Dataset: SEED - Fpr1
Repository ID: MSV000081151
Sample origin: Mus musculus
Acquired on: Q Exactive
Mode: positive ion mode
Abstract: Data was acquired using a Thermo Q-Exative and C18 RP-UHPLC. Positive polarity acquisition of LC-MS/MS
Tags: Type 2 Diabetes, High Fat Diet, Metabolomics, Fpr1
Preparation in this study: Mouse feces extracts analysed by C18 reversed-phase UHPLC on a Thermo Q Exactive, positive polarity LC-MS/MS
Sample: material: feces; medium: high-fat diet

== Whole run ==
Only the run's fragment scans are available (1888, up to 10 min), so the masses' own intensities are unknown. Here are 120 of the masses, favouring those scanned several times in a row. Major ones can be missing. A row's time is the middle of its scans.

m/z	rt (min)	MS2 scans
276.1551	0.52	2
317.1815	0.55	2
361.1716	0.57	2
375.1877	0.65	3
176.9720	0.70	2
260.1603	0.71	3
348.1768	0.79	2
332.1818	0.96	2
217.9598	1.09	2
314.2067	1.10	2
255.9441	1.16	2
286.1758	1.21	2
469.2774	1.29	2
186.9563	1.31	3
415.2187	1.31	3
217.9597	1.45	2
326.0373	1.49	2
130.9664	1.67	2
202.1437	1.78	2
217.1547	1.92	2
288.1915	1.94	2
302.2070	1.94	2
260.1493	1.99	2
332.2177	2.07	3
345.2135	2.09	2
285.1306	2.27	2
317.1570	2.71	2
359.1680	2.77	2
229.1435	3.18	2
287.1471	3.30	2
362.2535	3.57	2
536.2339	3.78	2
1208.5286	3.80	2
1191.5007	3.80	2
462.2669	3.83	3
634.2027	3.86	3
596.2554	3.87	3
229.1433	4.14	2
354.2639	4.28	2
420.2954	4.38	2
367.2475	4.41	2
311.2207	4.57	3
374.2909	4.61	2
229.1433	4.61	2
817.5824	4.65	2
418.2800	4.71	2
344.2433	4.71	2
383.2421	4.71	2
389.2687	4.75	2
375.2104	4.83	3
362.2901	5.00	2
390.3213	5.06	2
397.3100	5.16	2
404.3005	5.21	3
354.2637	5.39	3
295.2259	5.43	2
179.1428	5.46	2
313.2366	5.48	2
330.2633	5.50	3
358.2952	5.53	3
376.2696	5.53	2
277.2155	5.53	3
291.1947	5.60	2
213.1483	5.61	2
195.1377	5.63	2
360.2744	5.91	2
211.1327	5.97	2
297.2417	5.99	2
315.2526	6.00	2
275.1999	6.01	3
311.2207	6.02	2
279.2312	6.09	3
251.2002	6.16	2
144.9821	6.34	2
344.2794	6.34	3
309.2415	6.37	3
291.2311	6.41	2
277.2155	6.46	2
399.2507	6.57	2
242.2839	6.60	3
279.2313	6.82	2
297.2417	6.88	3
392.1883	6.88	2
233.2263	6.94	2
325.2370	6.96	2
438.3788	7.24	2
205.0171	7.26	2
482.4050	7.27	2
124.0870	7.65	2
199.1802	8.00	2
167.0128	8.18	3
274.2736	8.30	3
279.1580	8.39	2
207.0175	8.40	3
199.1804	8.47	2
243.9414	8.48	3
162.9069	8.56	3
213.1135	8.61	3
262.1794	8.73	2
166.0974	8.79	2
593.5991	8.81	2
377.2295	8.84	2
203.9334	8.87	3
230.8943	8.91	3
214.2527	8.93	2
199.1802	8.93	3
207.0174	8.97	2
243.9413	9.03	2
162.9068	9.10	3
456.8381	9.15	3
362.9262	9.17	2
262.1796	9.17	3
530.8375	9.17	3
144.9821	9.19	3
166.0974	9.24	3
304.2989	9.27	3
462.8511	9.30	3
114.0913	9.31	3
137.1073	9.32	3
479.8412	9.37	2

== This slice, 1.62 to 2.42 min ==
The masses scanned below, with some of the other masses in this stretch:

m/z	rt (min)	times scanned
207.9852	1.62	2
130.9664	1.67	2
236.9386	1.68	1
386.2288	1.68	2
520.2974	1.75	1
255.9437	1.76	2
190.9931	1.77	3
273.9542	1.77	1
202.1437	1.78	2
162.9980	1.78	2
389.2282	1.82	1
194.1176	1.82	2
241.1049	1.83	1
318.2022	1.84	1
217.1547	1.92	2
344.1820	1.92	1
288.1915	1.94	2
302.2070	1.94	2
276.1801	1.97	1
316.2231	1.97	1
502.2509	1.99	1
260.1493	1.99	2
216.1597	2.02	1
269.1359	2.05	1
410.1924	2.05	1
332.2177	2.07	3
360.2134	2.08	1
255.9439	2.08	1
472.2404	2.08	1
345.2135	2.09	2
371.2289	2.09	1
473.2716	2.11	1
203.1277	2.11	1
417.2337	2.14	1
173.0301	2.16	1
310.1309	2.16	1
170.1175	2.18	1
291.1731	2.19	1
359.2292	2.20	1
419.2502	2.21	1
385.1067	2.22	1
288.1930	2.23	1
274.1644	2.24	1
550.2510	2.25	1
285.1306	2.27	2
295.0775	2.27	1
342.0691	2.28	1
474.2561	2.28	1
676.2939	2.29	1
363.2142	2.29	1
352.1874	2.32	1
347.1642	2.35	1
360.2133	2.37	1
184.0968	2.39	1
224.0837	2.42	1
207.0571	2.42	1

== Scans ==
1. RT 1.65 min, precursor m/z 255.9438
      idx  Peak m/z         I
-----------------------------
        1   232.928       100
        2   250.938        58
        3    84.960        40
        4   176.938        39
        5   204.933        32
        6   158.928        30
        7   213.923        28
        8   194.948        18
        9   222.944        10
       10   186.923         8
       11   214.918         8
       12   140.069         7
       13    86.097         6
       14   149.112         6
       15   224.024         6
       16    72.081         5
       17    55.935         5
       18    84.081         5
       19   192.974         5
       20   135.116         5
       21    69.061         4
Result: Likely inorganic or metal-containing ion. (p = 0.80)

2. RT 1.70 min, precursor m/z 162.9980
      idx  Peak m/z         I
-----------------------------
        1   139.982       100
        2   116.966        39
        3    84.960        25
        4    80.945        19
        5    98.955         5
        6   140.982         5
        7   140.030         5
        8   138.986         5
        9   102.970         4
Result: Likely inorganic or metal-containing ion. (p = 0.80)

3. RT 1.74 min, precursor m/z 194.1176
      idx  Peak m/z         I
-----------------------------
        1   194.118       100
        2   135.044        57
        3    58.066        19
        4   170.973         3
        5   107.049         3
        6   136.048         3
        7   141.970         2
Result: Tentatively (4-carboxyphenyl)methyl-trimethylazanium, C[N+](C)(C)Cc1ccc(C(=O)O)cc1 (C11H16NO2, [M]+). (p = 0.57).
Possible structures for C11H16NO2 [M]+ (probability): (4-carboxyphenyl)methyl-trimethylazanium, C[N+](C)(C)Cc1ccc(C(=O)O)cc1 0.57; (3-carboxyphenyl)methyl-trimethylazanium, C[N+](C)(C)Cc1cccc(C(=O)O)c1 0.06; something else 0.37
Fragment ions: 58.066: C3H8N+ loss of C8H8O2; 107.049: C7H7O+ loss of C4H9NO; 135.044: C8H7O2+ loss of C3H9N; 194.118: precursor

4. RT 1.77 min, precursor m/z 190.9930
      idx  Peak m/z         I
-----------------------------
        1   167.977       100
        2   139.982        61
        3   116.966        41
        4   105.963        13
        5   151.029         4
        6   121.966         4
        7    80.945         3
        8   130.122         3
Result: Likely inorganic or metal-containing ion. (p = 0.80)

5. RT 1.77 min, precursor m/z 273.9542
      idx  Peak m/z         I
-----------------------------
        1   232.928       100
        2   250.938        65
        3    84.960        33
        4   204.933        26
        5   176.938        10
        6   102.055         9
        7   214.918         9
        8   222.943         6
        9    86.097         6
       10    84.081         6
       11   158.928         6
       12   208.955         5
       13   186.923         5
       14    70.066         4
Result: Likely inorganic or metal-containing ion. (p = 0.80)

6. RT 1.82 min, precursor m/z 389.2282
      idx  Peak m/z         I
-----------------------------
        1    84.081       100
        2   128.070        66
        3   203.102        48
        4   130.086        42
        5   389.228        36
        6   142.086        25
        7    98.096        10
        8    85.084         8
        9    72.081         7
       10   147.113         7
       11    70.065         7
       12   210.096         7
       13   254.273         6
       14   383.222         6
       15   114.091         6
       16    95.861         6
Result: Ion C18H33N2O7+, likely [M+H]+ of C18H32N2O7; structure open. (p = 0.93). Likely class: Carboxylic acids and derivatives.
Fragment ions: 70.065: C4H8N+; 72.081: C4H10N+; 84.081: C5H10N+; 98.096: C6H12N+; 114.091: C6H12NO+; 128.070: C6H10NO2+; 130.086: C6H12NO2+; 142.086: C7H12NO2+; 147.113: C6H15N2O2+; 203.102: C8H15N2O4+ loss of C10H18O3; 210.096: C7H16NO6+ loss of C11H17NO; 389.228: precursor

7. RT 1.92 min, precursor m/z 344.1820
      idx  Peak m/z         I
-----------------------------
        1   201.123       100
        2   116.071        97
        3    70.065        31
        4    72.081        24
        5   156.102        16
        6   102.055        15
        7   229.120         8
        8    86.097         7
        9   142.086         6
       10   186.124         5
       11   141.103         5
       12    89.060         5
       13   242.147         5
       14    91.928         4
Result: Tentatively Asp-Ile-Pro, CCC(C)C(NC(=O)C(N)CC(=O)O)C(=O)N1CCCC1C(=O)O or a related isomer (C15H25N3O6, [M+H]+). (p = 0.52).
Possible structures for C15H25N3O6 [M+H]+ (probability): Asp-Ile-Pro, CCC(C)C(NC(=O)C(N)CC(=O)O)C(=O)N1CCCC1C(=O)O 0.46; Asp-Leu-Pro, CC(C)CC(NC(=O)C(N)CC(=O)O)C(=O)N1CCCC1C(=O)O 0.05; something else 0.49
Fragment ions: 70.065: C4H8N+; 72.081: C4H10N+; 86.097: C5H12N+; 89.060: C4H9O2+; 102.055: C4H8NO2+; 116.071: C5H10NO2+; 141.103: C7H13N2O+; 142.086: C7H12NO2+; 156.102: C8H14NO2+ loss of C7H12N2O4; 186.124: C8H16N3O2+ loss of C7H10O4; 201.123: C9H17N2O3+ loss of C6H9NO3; 229.120: C10H17N2O4+ loss of C5H9NO2

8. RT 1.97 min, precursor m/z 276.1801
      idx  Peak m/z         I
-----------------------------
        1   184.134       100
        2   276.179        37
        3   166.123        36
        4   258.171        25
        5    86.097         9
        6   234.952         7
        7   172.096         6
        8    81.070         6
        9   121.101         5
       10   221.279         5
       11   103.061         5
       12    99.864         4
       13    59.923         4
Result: Ion C13H26NO5+, likely [M+H]+ of C13H25NO5; structure open. (p = 0.78).
Fragment ions: 81.070: C6H9+ loss of C7H17NO5; 86.097: C5H12N+ loss of C8H14O5; 121.101: C9H13+; 166.123: C10H16NO+; 172.096: C8H14NO3+ loss of C5H12O2; 184.134: C10H18NO2+ loss of C3H8O3; 258.171: C13H24NO4+ loss of H2O; 276.179: precursor

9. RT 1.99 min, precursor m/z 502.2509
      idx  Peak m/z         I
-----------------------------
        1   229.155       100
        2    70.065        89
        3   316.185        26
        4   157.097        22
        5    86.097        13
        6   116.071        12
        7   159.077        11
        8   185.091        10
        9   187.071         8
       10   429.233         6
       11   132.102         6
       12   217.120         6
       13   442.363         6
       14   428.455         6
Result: Ion C21H36N5O9+, likely [M+H]+ of C21H35N5O9; structure open. (p = 0.94).
Fragment ions: 70.065: C4H8N+; 86.097: C5H12N+; 116.071: C5H10NO2+; 132.102: C6H14NO2+; 157.097: C7H13N2O2+; 159.077: C6H11N2O3+; 185.091: C8H13N2O3+; 187.071: C7H11N2O4+; 229.155: C11H21N2O3+; 429.233: C19H33N4O7+ loss of C2H3NO2

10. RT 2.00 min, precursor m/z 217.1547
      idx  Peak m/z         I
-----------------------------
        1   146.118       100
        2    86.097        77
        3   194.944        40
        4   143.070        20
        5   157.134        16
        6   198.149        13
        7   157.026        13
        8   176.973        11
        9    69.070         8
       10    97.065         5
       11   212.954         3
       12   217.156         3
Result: Ion C10H21N2O3+, likely [M+H]+ of C10H20N2O3; structure open. (p = 0.94).
Fragment ions: 69.070: C5H9+ loss of C5H12N2O3; 86.097: C5H12N+ loss of C5H9NO3; 97.065: C6H9O+ loss of C4H12N2O2; 143.070: C7H11O3+ loss of C3H10N2; 146.118: C7H16NO2+ loss of C3H5NO; 157.134: C8H17N2O+ loss of C2H4O2; 217.156: precursor

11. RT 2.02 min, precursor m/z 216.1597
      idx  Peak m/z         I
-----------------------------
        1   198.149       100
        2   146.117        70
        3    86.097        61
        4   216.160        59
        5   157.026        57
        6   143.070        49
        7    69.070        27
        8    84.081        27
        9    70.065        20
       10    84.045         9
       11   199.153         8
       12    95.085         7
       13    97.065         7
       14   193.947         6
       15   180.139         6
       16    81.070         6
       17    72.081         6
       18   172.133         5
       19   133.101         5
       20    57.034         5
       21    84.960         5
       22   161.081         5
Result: Ion C11H22NO3+, likely [M+H]+ of C11H21NO3; structure open. (p = 0.85).
Fragment ions: 57.034: C3H5O+ loss of C8H17NO2; 69.070: C5H9+ loss of C6H13NO3; 70.065: C4H8N+ loss of C7H14O3; 72.081: C4H10N+ loss of C7H12O3; 81.070: C6H9+ loss of C5H13NO3; 84.045: C4H6NO+ loss of C7H16O2; 84.081: C5H10N+ loss of C6H12O3; 86.097: C5H12N+ loss of C6H10O3; 95.085: C7H11+ loss of C4H11NO3; 97.065: C6H9O+ loss of C5H13NO2; 133.101: C10H13+; 143.070: C7H11O3+ loss of C4H11N; 146.117: C7H16NO2+ loss of C4H6O; 172.133: C9H18NO2+ loss of C2H4O; 180.139: C11H18NO+ loss of 2 H2O; 198.149: C11H20NO2+ loss of H2O; 216.160: precursor

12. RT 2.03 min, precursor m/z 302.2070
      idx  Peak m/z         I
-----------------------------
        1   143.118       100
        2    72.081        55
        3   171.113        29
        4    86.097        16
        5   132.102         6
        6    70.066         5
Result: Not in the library, but it fragments like H-Leu-Ile-OH (CCC(C)C(NC(=O)C(N)CC(C)C)C(=O)O) offset by +57.0215 = +C2H3NO. So [M+H]+ of C14H27N3O4. The link is tentative.
Fragment ions: 70.066: C4H8N+; 72.081: C4H10N+; 86.097: C5H12N+; 132.102: C6H14NO2+ loss of C8H14N2O2; 143.118: C7H15N2O+ loss of C7H13NO3

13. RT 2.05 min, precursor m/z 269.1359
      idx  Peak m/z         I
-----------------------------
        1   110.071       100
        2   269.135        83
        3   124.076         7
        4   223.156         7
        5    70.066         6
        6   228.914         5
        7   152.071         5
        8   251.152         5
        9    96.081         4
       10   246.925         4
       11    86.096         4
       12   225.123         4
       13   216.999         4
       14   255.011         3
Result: Low-mass fragments fit 124.076 C7H10NO+, 110.071 C5H8N3+, 70.066 C4H8N+. Candidate ion formulas, none certain: C10H17N6O3+, score 0.16.

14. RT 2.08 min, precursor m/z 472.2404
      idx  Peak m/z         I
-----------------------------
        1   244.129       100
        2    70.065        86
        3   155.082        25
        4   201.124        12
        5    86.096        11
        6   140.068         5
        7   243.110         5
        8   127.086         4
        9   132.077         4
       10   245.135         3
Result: The ion is C20H34N5O8+. (p = 0.95). Likely class: Polypeptides.
Fragment ions: 70.065: C4H8N+; 86.096: C5H12N+; 127.086: C6H11N2O+; 155.082: C7H11N2O2+; 201.124: C9H17N2O3+; 244.129: C10H18N3O4+

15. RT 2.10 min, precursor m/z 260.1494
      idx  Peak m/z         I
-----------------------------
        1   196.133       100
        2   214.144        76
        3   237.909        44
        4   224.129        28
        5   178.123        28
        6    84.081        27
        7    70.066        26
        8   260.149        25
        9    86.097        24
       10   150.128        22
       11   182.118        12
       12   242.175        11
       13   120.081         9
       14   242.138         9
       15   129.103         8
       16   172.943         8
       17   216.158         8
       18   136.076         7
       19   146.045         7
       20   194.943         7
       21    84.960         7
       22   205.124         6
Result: Ion C12H22NO5+, likely [M+H]+ of C12H21NO5; structure open. (p = 0.93).
Fragment ions: 70.066: C4H8N+ loss of C8H14O5; 84.081: C5H10N+ loss of C7H12O5; 86.097: C5H12N+ loss of C7H10O5; 120.081: C8H10N+; 136.076: C8H10NO+; 146.045: C5H8NO4+ loss of C7H14O; 150.128: C10H16N+ loss of C2H6O5; 178.123: C11H16NO+; 182.118: C10H16NO2+ loss of C2H6O3; 196.133: C11H18NO2+ loss of CH2O2 + H2O; 214.144: C11H20NO3+ loss of CH2O2; 216.158: C11H22NO3+ loss of CO2; 224.129: C12H18NO3+ loss of 2 H2O; 242.138: C12H20NO4+ loss of H2O; 260.149: precursor

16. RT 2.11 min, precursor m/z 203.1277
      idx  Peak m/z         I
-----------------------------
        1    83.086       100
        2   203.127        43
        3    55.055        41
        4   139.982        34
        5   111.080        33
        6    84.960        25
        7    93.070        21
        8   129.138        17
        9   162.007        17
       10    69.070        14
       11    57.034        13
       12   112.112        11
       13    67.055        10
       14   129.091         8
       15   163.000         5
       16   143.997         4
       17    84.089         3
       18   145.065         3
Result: Ion formula probably C10H19O4+. (p = 0.83).
Fragment ions: 55.055: C4H7+ loss of C6H12O4; 57.034: C3H5O+ loss of C7H14O3; 67.055: C5H7+ loss of C5H12O4; 69.070: C5H9+ loss of C5H10O4; 83.086: C6H11+ loss of C4H8O4; 93.070: C7H9+; 111.080: C7H11O+ loss of C3H8O3; 129.091: C7H13O2+ loss of C3H6O2; 203.127: precursor

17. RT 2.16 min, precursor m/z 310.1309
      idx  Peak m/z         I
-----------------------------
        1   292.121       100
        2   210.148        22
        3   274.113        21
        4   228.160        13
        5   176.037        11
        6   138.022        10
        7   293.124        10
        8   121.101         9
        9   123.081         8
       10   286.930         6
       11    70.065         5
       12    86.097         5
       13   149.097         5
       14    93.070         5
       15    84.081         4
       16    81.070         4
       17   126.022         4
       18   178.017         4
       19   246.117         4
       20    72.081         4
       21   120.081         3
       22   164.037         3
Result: Ion C12H24NO6S+, likely [M+H]+ of C12H23NO6S; structure open. (p = 0.71).
Fragment ions: 70.065: C4H8N+; 81.070: C6H9+; 84.081: C5H10N+; 86.097: C5H12N+; 93.070: C7H9+; 121.101: C9H13+; 123.081: C8H11O+; 138.022: C3H8NO3S+ loss of C9H16O3; 149.097: C10H13O+; 176.037: C6H10NO3S+ loss of C6H14O3; 210.148: C12H20NO2+; 228.160: C12H22NO3+ loss of H2O3S; 292.121: C12H22NO5S+ loss of H2O

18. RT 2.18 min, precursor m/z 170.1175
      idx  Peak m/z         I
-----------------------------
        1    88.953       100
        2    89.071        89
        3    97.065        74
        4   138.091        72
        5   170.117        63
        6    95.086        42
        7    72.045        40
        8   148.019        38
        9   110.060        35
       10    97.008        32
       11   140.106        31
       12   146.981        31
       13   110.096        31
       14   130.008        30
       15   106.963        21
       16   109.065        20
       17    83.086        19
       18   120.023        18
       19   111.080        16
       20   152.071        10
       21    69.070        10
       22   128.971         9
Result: Ion formula probably C9H16NO2+. (p = 0.77).
Fragment ions: 69.070: C5H9+ loss of C4H7NO2; 72.045: C3H6NO+ loss of C6H10O; 83.086: C6H11+ loss of C3H5NO2; 95.086: C7H11+ loss of C2H5NO2; 97.065: C6H9O+ loss of C3H7NO; 109.065: C7H9O+ loss of C2H7NO; 110.060: C6H8NO+ loss of C3H8O; 110.096: C7H12N+ loss of C2H4O2; 111.080: C7H11O+ loss of C2H5NO; 138.091: C8H12NO+ loss of CH4O; 140.106: C8H14NO+ loss of CH2O; 170.117: precursor

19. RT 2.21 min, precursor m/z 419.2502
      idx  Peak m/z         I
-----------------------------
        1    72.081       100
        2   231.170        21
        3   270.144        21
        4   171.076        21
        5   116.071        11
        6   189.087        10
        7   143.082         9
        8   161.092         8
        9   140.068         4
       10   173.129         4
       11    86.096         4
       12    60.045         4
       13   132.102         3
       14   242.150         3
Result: Ion C18H35N4O7+, likely [M+H]+ of C18H34N4O7; structure open. (p = 0.98).
Possible structures for C18H34N4O7 [M+H]+ (probability): CC(C)CC(NC(=O)C(NC(=O)C(NC(=O)C(N)CO)C(C)O)C(C)C)C(=O)O 0.22; CCC(C)C(NC(=O)C(NC(=O)C(NC(=O)C(N)CO)C(C)O)C(C)C)C(=O)O (in silico) 0.03; something else 0.75
Fragment ions: 72.081: C4H10N+; 116.071: C5H10NO2+; 143.082: C6H11N2O2+; 161.092: C6H13N2O3+; 171.076: C7H11N2O3+; 189.087: C7H13N2O4+; 231.170: C11H23N2O3+ loss of C7H12N2O4; 270.144: C12H20N3O4+ loss of C6H15NO3

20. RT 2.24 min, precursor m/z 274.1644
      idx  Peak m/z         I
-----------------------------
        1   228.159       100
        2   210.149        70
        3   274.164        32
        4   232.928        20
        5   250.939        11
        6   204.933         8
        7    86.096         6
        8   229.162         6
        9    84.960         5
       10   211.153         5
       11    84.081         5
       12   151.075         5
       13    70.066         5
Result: Ion C13H24NO5+, likely [M+H]+ of C13H23NO5; structure open. (p = 0.88).
Fragment ions: 70.066: C4H8N+; 84.081: C5H10N+ loss of C8H14O5; 86.096: C5H12N+ loss of C8H12O5; 210.149: C12H20NO2+ loss of CH2O2 + H2O; 228.159: C12H22NO3+ loss of CH2O2; 274.164: precursor

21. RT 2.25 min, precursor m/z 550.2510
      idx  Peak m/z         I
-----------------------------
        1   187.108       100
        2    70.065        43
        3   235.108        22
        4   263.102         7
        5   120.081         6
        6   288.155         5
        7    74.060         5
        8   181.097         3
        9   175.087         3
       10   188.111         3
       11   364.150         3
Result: Ion C25H36N5O9+, likely [M+H]+ of C25H35N5O9; structure open. (p = 0.96).
Possible structures for C25H35N5O9 [M+H]+ (probability): CC(NC(=O)C1CCCN1C(=O)C(NC(=O)C(Cc1ccccc1)NC(=O)C(N)CC(=O)O)C(C)O)C(=O)O (in silico) 0.20; something else 0.80
Fragment ions: 70.065: C4H8N+; 74.060: C3H8NO+; 120.081: C8H10N+; 187.108: C8H15N2O3+; 235.108: C12H15N2O3+; 263.102: C13H15N2O4+; 288.155: C12H22N3O5+

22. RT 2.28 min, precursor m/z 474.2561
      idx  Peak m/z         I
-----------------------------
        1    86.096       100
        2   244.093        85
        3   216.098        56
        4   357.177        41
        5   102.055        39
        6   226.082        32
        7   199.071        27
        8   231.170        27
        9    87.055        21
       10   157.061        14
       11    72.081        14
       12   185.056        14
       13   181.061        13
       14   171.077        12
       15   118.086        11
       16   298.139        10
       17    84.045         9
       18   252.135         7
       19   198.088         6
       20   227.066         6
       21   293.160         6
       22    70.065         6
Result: Ion C20H36N5O8+, likely [M+H]+ of C20H35N5O8; structure open. (p = 1.00). Likely class: Polypeptides.
Possible structures for C20H35N5O8 [M+H]+ (probability): CC(C)CC(NC(=O)C(CCC(=O)O)NC(=O)C(N)CC(N)=O)C(=O)NC(C(=O)O)C(C)C (in silico) 0.10; CCC(C)C(NC(=O)C(CCC(=O)O)NC(=O)C(N)CC(N)=O)C(=O)NC(C(=O)O)C(C)C (in silico) 0.03; something else 0.87
Fragment ions: 70.065: C4H8N+; 72.081: C4H10N+; 84.045: C4H6NO+; 86.096: C5H12N+; 87.055: C3H7N2O+; 102.055: C4H8NO2+; 118.086: C5H12NO2+; 157.061: C6H9N2O3+; 171.077: C7H11N2O3+; 181.061: C8H9N2O3+; 185.056: C7H9N2O4+; 198.088: C8H12N3O3+; 199.071: C8H11N2O4+; 216.098: C8H14N3O4+; 226.082: C9H12N3O4+; 227.066: C9H11N2O5+; 231.170: C11H23N2O3+; 244.093: C9H14N3O5+; 252.135: C12H18N3O3+; 298.139: C13H20N3O5+ loss of C7H16N2O3; 357.177: C15H25N4O6+ loss of C5H11NO2

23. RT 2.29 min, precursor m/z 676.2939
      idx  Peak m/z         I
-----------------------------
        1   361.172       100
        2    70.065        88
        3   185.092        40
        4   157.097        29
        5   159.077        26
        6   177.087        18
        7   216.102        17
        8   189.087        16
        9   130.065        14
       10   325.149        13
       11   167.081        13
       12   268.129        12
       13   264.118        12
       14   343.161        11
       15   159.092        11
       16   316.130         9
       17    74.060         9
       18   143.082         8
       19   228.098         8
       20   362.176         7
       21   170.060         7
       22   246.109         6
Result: Ion C30H42N7O11+, likely [M+H]+ of C30H41N7O11; structure open. (p = 0.92). Likely class: Polypeptides.
Fragment ions: 70.065: C4H8N+; 74.060: C3H8NO+; 130.065: C9H8N+; 143.082: C6H11N2O2+; 157.097: C7H13N2O2+; 159.077: C6H11N2O3+; 159.092: C10H11N2+; 167.081: C8H11N2O2+; 170.060: C11H8NO+; 177.087: C6H13N2O4+; 185.092: C8H13N2O3+; 189.087: C7H13N2O4+; 216.102: C13H14NO2+; 228.098: C9H14N3O4+; 264.118: C9H18N3O6+; 268.129: C12H18N3O4+

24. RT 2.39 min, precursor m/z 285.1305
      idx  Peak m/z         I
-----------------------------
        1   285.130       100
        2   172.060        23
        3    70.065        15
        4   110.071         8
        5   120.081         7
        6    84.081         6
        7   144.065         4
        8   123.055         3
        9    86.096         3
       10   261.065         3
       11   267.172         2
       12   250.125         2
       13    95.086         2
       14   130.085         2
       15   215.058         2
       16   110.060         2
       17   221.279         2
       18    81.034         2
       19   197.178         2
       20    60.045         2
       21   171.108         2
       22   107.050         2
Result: Low-mass fragments fit 120.081 C8H10N+, 110.071 C5H8N3+, 107.050 C7H7O+, 95.086 C7H11+, 86.096 C5H12N+, 84.081 C5H10N+, 81.034 C5H5O+, 70.065 C4H8N+, 60.045 C2H6NO+.

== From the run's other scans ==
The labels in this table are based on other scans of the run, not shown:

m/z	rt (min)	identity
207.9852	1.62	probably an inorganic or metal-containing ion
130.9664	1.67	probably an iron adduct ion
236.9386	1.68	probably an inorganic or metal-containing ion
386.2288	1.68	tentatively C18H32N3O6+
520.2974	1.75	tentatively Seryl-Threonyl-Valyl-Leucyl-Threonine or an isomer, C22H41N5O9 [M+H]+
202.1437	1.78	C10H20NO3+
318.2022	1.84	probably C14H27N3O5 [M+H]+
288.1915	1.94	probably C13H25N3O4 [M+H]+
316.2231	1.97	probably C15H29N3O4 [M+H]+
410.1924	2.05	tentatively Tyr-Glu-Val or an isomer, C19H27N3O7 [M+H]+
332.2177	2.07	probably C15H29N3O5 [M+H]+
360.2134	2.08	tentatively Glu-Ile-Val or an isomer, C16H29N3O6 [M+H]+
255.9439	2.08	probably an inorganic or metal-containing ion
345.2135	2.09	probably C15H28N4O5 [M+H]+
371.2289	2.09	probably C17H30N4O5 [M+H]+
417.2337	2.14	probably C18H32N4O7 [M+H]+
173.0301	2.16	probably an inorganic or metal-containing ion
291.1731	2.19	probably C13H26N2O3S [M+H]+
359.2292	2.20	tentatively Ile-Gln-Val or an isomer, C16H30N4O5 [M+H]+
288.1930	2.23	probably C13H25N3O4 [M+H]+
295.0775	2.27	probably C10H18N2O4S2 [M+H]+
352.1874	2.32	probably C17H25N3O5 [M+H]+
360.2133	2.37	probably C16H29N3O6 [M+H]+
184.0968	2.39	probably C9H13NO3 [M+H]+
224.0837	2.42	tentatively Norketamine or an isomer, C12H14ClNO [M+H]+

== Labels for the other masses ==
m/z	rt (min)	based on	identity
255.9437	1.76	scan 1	probably an inorganic or metal-containing ion
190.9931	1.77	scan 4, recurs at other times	probably an inorganic or metal-containing ion (perhaps background, or a peak's tail)
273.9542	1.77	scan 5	probably an inorganic or metal-containing ion
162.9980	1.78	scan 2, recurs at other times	probably an inorganic or metal-containing ion (perhaps background, or a peak's tail)
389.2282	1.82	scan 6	probably C18H32N2O7 [M+H]+
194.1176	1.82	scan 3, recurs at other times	tentatively (4-carboxyphenyl)methyl-trimethylazanium, C11H16NO2 [M]+, usually a lab contaminant (perhaps background, or a peak's tail)
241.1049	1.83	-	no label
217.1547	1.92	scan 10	probably C10H20N2O3 [M+H]+
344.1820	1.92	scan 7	tentatively Asp-Ile-Pro or an isomer, C15H25N3O6 [M+H]+
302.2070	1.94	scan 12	probably C14H27N3O4 [M+H]+
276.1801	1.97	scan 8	probably C13H25NO5 [M+H]+
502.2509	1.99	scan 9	probably C21H35N5O9 [M+H]+
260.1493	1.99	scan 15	probably C12H21NO5 [M+H]+
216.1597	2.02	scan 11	probably C11H21NO3 [M+H]+
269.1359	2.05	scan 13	no label
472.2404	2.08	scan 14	C20H34N5O8+
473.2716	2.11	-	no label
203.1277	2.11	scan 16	tentatively C10H19O4+
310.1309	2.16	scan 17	probably C12H23NO6S [M+H]+
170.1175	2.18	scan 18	tentatively C9H16NO2+
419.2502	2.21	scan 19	probably C18H34N4O7 [M+H]+
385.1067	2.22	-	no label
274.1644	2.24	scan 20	probably C13H23NO5 [M+H]+
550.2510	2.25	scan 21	probably C25H35N5O9 [M+H]+
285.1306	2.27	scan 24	no label
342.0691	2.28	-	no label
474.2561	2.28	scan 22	probably C20H35N5O8 [M+H]+
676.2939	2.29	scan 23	probably C30H41N7O11 [M+H]+
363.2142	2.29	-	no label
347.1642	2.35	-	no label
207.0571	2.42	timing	probably [M+H-NH3]+ of the molecule that gives 224.0837 (tentatively Norketamine or an isomer)

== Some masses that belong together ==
- At 2.42 min, 2 masses probably come from one molecule, tentatively Norketamine or an isomer (C12H14ClNO): 224.0837 [M+H]+ and 207.0571 [M+H-NH3]+.